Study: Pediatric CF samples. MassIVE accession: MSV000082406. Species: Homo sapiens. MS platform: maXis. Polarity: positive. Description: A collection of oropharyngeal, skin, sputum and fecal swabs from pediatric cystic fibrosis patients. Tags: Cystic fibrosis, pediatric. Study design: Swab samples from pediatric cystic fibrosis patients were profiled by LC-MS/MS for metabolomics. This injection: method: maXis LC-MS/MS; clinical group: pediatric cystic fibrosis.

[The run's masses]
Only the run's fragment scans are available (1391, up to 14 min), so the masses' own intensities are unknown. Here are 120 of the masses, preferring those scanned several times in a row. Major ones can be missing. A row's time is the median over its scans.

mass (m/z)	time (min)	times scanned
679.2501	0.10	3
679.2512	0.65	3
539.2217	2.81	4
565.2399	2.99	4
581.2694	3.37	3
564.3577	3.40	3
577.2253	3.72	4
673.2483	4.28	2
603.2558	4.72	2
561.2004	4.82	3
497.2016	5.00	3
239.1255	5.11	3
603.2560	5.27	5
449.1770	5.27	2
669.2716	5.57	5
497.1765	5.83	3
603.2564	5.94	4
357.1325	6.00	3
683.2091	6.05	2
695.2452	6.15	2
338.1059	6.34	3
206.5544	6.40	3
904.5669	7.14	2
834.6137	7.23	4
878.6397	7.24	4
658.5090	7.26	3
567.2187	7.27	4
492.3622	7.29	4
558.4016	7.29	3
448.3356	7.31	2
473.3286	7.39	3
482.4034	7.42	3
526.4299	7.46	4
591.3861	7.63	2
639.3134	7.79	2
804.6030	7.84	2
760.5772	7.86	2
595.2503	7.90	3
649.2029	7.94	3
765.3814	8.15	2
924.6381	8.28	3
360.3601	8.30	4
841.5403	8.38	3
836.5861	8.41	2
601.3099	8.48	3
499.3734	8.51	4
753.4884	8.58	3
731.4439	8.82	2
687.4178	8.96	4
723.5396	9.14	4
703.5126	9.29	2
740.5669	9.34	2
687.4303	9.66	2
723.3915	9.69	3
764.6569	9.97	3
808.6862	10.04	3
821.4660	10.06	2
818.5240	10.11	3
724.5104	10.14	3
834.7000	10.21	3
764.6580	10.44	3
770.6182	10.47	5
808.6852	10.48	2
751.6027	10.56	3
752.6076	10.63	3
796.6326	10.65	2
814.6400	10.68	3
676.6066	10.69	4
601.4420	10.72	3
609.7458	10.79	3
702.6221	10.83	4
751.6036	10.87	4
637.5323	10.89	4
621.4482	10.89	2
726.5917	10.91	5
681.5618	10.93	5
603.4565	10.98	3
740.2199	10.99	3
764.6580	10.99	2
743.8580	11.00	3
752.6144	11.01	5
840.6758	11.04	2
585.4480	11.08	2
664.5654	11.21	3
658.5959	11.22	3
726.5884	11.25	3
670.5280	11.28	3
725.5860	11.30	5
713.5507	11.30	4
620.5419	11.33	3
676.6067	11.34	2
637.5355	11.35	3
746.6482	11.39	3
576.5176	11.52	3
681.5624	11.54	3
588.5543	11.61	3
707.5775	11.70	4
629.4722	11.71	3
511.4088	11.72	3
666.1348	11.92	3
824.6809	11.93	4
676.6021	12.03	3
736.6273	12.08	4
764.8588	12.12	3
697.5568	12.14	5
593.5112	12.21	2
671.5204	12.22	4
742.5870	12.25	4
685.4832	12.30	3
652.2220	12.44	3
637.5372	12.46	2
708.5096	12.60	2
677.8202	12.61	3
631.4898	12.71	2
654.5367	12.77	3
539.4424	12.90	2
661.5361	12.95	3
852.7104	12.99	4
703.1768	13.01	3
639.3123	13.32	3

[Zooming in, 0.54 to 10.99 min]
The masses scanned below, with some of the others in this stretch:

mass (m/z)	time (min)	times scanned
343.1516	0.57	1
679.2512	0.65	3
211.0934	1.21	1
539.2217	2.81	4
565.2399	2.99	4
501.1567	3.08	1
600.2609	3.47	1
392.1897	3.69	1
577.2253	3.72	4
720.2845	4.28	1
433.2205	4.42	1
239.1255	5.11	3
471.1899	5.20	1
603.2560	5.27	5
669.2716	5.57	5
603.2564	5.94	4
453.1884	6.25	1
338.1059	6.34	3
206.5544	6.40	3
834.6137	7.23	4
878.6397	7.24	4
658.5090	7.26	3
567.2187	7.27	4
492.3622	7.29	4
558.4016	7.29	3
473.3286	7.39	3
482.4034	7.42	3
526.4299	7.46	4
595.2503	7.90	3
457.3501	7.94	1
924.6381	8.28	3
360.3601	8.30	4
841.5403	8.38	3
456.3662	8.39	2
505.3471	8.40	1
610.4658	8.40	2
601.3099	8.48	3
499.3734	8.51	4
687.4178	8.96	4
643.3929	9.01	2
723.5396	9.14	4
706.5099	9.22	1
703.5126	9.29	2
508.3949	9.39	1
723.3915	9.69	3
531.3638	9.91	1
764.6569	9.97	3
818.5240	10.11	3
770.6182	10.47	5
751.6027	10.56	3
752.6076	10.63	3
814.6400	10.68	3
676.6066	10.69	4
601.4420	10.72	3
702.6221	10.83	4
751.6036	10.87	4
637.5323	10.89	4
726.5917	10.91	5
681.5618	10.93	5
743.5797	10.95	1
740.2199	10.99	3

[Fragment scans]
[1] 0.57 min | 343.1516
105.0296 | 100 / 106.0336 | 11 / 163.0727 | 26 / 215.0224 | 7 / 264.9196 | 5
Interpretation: Composition C20H23O5+; not identified further. Some main peaks are unassigned, so the spectrum may be mixed.

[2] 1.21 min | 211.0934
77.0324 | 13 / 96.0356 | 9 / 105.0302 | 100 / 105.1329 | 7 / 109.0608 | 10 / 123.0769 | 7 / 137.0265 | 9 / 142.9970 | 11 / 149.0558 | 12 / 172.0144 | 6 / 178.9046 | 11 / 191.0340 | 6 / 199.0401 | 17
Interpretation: Tentative composition C9H16NaO4+. Estimated probability 0.73.
Candidates for C9H16O4 [M+Na]+, with the chance of each:
7-ethoxy-7-oxoheptanoic acid, CCOC(=O)CCCCCC(=O)O: 0.11
6-propanoyloxyhexanoic acid, CCC(=O)OCCCCCC(=O)O (in silico): 0.04
other: 0.85
Fragment ions:
123.0769 C6H12NaO+ loss of C3H4O3
105.0302 C5H6NaO+ loss of C4H10O3

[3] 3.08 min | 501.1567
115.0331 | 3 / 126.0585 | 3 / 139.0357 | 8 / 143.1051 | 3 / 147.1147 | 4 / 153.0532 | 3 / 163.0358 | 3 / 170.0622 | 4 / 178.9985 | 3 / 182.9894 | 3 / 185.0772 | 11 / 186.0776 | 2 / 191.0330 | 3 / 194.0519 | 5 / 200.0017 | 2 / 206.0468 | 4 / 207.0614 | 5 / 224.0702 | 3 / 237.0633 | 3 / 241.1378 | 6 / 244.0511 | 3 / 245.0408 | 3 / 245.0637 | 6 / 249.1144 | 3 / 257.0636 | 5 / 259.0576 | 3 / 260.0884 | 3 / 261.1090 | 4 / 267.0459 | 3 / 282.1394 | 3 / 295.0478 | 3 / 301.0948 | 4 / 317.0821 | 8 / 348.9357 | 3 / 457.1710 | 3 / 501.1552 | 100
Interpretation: Ion C20H30NaO13+, likely [M+Na]+ of C20H30O13; structure open. This ion alone may not settle the call. Estimated probability 0.86.
Fragment ions:
501.1552 precursor
317.0821 C11H18NaO9+ loss of C9H12O4
267.0459 C10H12NaO7+
261.1090 C13H18NaO4+
260.0884 C11H16O7+•
259.0576 C12H12NaO5+
245.0408 C11H10NaO5+
207.0614 C9H12NaO4+
191.0330 C10H7O4+
185.0772 C7H14NaO4+
182.9894 C5H4NaO6+
163.0358 C7H8NaO3+
153.0532 C8H9O3+
139.0357 C5H8NaO3+

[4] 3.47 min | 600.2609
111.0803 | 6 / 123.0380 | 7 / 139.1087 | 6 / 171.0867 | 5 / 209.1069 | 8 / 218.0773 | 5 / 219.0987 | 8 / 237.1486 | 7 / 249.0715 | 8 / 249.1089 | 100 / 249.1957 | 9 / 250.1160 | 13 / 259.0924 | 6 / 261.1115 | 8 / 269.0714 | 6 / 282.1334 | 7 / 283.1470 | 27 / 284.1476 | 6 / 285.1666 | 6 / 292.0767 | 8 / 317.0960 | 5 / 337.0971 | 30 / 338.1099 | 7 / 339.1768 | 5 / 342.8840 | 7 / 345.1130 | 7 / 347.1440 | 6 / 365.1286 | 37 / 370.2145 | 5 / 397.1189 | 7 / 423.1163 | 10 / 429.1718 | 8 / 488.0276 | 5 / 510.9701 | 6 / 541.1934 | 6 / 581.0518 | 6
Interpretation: Composition C28H42NO13+; not identified further. A better scan would help confirm this. Some main peaks are unassigned, so the spectrum may be mixed.

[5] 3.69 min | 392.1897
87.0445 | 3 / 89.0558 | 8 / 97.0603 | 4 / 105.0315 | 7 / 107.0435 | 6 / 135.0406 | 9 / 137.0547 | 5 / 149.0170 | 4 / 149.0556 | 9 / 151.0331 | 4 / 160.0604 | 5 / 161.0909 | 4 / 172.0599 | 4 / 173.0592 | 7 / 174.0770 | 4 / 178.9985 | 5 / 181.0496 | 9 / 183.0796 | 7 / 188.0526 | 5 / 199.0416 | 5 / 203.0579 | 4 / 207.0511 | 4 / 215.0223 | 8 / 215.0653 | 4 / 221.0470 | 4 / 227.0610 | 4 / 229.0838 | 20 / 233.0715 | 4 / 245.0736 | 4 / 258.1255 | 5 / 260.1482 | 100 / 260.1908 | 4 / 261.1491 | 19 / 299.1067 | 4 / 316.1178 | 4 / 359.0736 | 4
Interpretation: Tentative composition C18H26N5O5+. A better scan would help confirm this. Estimated probability 0.73.
Candidates for C18H25N5O5 [M+H]+, with the chance of each:
CCCCCC(O)c1cnc2c3ncn(C4OC(CO)C(O)C4O)c3ncn12 (in silico): 0.12
CCCCCC(O)C#Cc1nc(N)c2ncn(C3OC(CO)C(O)C3O)c2n1: 0.07
other: 0.81
Fragment ions:
260.1482 C12H22NO5+ loss of C6H4N4
229.0838 C12H11N3O2+•
207.0511 C8H7N4O3+ loss of C10H19NO2
183.0796 C13H11O+
174.0770 C8H8N5+
173.0592 C11H9O2+
172.0599 C7H10NO4+
149.0556 C4H9N2O4+
137.0547 C3H9N2O4+
135.0406 C3H7N2O4+

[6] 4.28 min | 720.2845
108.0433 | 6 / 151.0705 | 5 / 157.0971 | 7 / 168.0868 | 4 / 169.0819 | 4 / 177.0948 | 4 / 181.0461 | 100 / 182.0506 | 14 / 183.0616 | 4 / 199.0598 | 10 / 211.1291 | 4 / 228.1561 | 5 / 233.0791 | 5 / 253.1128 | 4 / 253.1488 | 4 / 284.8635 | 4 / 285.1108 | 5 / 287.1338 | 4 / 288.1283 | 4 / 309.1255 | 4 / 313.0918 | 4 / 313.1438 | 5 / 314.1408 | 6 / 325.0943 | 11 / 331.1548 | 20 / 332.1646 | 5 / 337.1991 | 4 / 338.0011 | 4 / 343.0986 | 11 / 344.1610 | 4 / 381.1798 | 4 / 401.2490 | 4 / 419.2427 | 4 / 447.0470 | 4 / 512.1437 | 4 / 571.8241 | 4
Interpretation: Tentative composition C35H46NO15+. A better scan would help confirm this. Some main peaks are unassigned, so the spectrum may be mixed.

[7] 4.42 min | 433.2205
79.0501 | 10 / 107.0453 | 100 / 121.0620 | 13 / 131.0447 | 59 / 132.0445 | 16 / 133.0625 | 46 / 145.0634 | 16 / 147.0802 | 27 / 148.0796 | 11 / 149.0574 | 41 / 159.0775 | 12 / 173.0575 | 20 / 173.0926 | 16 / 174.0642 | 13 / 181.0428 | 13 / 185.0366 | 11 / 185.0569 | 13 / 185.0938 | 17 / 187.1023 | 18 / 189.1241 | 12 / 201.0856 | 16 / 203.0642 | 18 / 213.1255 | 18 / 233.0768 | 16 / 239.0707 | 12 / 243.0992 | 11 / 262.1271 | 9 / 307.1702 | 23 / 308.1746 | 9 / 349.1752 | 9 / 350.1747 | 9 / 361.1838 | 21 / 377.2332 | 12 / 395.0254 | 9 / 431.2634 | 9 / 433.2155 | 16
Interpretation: Composition C24H33O7+; not identified further. A better scan would help confirm this. Some main peaks are unassigned, so the spectrum may be mixed.

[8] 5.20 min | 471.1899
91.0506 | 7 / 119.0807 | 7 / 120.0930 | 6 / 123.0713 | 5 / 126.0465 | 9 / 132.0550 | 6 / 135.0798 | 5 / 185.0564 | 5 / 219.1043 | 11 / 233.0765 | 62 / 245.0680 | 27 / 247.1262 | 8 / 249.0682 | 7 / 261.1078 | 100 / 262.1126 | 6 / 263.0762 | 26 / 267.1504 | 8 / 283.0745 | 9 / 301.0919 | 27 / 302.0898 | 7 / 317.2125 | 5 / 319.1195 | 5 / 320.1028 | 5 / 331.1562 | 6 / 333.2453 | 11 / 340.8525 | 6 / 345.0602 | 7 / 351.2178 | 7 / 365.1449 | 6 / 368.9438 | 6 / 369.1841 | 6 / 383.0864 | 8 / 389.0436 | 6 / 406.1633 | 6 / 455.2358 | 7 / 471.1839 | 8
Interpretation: Small ions: 132.0550 C7H6N3+, 119.0807 C4H11N2O2+.

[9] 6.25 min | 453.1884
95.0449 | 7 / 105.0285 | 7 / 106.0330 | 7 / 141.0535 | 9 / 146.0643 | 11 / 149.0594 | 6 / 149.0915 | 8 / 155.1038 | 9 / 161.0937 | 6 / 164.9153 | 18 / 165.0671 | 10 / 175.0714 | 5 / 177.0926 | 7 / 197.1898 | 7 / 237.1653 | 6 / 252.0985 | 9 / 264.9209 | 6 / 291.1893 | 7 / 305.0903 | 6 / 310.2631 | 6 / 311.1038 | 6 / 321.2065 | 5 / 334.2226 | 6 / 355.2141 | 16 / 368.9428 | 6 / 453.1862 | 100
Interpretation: Tentative composition C24H30NaO7+. This ion alone may not settle the call.

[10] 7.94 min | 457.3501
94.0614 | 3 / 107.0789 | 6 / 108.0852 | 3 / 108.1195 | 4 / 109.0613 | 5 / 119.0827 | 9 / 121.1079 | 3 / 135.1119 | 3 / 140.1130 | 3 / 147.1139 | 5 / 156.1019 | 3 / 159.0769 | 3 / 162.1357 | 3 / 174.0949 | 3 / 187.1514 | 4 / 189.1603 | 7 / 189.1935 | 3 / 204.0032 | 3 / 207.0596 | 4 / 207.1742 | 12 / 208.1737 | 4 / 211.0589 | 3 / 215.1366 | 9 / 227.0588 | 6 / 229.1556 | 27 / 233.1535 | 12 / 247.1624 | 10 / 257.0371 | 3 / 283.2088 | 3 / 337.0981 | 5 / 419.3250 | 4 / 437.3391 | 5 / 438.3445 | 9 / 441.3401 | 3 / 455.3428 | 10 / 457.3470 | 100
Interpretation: Small ions: 156.1019 C8H14NO2+, 135.1119 C5H15N2O2+.

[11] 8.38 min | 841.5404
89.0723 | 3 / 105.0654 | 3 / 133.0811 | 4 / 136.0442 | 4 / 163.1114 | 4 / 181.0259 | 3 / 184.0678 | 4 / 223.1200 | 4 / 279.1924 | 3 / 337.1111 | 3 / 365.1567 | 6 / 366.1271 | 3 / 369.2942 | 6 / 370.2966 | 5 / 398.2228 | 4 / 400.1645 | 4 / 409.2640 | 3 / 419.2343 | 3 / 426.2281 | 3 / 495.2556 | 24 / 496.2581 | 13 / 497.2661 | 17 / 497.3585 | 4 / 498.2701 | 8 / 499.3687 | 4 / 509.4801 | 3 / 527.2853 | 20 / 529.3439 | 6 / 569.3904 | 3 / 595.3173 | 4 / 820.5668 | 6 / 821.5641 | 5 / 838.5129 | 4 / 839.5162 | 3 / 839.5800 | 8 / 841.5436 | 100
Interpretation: Small ions: 163.1114 C11H15O+, 105.0654 C3H9N2O2+.

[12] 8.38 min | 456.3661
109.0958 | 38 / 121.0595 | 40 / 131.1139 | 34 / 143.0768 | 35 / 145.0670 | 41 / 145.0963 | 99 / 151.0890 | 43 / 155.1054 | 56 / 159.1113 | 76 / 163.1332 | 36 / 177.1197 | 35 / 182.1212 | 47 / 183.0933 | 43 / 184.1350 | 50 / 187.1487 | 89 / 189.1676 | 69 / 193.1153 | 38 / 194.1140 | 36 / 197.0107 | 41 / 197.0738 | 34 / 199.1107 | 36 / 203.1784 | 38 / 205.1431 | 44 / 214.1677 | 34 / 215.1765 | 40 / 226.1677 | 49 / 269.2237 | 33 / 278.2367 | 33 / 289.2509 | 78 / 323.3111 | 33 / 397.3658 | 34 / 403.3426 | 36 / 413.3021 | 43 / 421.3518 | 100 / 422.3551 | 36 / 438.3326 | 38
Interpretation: Tentative composition C26H50NO5+. Some main peaks are unassigned, so the spectrum may be mixed.

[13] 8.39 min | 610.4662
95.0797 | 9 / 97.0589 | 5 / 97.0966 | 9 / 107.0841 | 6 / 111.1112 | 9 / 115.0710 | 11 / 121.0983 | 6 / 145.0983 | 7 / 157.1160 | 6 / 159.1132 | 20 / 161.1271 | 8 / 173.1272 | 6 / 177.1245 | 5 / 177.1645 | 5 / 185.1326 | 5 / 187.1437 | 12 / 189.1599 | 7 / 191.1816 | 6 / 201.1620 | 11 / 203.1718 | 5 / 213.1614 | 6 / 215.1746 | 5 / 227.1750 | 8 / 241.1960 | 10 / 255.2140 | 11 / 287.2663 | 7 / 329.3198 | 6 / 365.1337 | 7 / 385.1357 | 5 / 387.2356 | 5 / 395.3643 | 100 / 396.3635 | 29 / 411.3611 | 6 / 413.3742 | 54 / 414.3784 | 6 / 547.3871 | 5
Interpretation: Composition C35H64NO7+; not identified further. A better scan would help confirm this.

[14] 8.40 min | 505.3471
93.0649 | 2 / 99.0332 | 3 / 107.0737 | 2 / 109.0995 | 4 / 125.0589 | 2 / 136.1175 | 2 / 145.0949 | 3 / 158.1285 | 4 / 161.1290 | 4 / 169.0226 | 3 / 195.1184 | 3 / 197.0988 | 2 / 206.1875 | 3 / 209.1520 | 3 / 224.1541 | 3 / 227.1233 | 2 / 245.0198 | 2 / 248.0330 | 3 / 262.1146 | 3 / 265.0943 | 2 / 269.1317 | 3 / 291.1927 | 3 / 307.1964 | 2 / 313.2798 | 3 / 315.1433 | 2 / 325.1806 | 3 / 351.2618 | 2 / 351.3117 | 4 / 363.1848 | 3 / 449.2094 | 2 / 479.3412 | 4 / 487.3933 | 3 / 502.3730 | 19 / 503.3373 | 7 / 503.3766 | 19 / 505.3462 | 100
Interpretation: Tentative composition C28H50NaO6+. This ion alone may not settle the call.

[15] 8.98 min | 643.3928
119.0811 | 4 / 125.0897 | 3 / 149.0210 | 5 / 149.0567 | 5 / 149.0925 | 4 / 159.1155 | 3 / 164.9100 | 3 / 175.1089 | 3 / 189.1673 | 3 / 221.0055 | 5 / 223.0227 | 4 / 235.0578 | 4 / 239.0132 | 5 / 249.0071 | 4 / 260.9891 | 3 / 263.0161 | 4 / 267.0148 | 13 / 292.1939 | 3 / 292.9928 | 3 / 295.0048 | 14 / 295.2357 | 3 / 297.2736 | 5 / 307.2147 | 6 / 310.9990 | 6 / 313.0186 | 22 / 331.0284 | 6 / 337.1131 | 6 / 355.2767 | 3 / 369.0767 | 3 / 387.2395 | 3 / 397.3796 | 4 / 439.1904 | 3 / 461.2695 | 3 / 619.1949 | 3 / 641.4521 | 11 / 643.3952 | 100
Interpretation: Small ions: 159.1155 C12H15+, 119.0811 C4H11N2O2+.

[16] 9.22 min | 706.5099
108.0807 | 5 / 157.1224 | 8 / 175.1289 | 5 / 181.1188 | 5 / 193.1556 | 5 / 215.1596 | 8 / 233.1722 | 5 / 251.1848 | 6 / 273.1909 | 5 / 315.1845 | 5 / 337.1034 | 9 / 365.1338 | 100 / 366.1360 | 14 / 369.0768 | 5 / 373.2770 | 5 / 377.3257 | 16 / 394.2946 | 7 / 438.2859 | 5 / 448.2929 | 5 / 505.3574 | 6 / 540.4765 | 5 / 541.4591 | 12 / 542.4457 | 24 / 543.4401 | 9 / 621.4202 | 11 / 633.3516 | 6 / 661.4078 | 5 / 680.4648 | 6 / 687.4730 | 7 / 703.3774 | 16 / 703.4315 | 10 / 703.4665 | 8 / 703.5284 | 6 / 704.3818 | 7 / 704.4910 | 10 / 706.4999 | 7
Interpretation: Small ions: 157.1224 C9H17O2+, 108.0807 C7H10N+.

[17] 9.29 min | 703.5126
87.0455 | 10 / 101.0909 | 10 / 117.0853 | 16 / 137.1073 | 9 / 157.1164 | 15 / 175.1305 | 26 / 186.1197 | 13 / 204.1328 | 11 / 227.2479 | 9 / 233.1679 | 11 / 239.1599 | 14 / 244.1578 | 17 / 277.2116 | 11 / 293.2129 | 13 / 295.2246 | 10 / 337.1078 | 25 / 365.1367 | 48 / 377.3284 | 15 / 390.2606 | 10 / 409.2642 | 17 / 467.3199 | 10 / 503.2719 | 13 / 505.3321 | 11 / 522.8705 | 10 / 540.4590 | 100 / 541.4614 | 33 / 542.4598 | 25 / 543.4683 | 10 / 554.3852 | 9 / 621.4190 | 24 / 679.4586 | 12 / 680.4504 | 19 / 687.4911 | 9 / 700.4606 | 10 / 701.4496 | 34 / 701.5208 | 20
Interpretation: Small ions: 137.1073 C8H13N2+.

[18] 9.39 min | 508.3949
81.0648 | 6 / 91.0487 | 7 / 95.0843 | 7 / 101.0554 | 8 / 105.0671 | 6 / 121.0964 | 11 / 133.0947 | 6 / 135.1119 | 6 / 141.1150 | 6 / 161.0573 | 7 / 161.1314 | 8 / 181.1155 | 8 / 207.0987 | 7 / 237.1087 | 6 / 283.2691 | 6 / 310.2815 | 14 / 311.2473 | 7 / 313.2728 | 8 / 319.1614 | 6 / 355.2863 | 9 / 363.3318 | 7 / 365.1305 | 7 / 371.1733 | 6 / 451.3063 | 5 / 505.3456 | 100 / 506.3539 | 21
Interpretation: Small ions: 161.1314 C12H17+, 135.1119 C5H15N2O2+, 121.0964 C4H13N2O2+.

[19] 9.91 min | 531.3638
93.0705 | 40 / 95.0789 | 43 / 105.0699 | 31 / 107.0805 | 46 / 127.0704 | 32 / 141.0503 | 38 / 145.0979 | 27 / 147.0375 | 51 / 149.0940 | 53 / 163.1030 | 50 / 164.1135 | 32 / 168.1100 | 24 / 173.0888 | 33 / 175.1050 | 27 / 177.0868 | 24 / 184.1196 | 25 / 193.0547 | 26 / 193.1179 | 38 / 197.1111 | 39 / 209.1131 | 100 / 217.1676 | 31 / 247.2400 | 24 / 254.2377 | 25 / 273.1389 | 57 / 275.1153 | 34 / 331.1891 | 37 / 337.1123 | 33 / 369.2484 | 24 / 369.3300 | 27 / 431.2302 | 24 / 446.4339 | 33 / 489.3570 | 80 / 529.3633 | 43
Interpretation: Tentative composition C30H52NaO6+. A better scan would help confirm this. Some main peaks are unassigned, so the spectrum may be mixed.

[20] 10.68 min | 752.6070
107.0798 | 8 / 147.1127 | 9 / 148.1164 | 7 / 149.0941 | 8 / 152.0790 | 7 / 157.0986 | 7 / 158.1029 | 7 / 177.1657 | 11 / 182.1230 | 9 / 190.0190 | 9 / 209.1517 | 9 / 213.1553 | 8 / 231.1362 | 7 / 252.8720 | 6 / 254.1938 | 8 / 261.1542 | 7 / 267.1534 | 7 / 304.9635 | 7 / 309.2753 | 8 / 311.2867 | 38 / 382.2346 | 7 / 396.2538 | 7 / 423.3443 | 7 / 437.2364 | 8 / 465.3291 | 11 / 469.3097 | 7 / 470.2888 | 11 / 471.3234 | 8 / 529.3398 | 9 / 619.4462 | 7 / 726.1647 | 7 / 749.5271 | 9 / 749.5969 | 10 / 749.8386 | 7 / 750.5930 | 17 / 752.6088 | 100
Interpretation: Small ions: 147.1127 C6H15N2O2+.

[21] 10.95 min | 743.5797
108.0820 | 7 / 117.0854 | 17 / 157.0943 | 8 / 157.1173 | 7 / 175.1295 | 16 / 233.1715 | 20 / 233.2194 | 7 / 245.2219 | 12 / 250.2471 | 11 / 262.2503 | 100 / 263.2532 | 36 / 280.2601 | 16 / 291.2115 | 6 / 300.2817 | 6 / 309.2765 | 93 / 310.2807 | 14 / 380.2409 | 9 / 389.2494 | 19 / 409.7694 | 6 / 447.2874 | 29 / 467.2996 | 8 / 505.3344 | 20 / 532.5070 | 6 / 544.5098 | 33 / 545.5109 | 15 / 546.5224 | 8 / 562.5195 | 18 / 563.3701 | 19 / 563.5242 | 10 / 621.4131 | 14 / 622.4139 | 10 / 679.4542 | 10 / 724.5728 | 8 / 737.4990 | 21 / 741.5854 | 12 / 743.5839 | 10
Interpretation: Tentative composition C42H80NO9+. What was isolated is the M+1 isotope of that ion.

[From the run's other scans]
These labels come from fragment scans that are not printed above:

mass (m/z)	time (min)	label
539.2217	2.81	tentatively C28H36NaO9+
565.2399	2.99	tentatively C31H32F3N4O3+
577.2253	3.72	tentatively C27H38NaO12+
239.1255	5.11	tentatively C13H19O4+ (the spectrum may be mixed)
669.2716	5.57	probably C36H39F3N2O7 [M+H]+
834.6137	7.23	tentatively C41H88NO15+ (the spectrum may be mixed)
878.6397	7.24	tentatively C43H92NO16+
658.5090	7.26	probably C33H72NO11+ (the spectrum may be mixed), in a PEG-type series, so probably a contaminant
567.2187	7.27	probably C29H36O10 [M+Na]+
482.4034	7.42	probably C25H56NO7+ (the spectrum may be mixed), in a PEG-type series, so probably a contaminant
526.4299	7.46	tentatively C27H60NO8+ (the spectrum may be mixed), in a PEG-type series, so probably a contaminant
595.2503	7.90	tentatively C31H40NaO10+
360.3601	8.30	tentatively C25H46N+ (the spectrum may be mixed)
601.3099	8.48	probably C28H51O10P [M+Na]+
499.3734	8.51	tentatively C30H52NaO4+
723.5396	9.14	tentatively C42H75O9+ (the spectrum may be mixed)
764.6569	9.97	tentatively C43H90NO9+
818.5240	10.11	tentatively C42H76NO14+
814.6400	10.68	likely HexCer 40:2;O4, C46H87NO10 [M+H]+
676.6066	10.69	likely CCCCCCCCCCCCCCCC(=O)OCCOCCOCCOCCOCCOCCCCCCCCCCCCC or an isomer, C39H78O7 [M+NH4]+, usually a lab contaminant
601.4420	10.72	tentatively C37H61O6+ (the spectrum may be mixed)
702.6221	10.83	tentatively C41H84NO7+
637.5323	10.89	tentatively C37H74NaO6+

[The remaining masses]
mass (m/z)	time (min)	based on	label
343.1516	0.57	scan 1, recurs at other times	probably C20H23O5+ (the spectrum may be mixed) (perhaps background, or a peak's tail)
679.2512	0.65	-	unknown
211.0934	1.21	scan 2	tentatively C9H16NaO4+
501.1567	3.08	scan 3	probably C20H30O13 [M+Na]+
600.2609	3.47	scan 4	probably C28H42NO13+ (the spectrum may be mixed)
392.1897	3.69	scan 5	tentatively C18H26N5O5+
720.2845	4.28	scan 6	tentatively C35H46NO15+ (the spectrum may be mixed)
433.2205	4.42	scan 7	probably C24H33O7+ (the spectrum may be mixed)
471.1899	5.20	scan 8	unknown
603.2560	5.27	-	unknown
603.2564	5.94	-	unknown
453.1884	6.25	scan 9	tentatively C24H30NaO7+
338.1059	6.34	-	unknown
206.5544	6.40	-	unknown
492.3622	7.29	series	likely an ethoxylated polymer, one of a series with steps of C2H4O
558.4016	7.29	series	likely an ethoxylated polymer, one of a series with steps of C2H4O
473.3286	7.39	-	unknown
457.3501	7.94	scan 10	unknown
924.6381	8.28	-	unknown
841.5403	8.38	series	likely an ethoxylated polymer, one of a series with steps of C2H4O
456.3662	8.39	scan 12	tentatively C26H50NO5+ (the spectrum may be mixed)
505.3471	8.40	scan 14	tentatively C28H50NaO6+
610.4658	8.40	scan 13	probably C35H64NO7+
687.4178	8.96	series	likely an ethoxylated polymer, one of a series with steps of C2H4O
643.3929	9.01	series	likely an ethoxylated polymer, one of a series with steps of C2H4O
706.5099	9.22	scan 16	unknown
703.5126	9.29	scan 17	unknown
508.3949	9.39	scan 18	unknown
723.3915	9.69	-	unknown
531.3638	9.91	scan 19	tentatively C30H52NaO6+ (the spectrum may be mixed)
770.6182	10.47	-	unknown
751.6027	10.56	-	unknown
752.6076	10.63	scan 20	unknown
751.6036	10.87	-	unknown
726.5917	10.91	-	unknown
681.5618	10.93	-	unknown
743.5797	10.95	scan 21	perhaps an isotope peak of C42H80NO9+
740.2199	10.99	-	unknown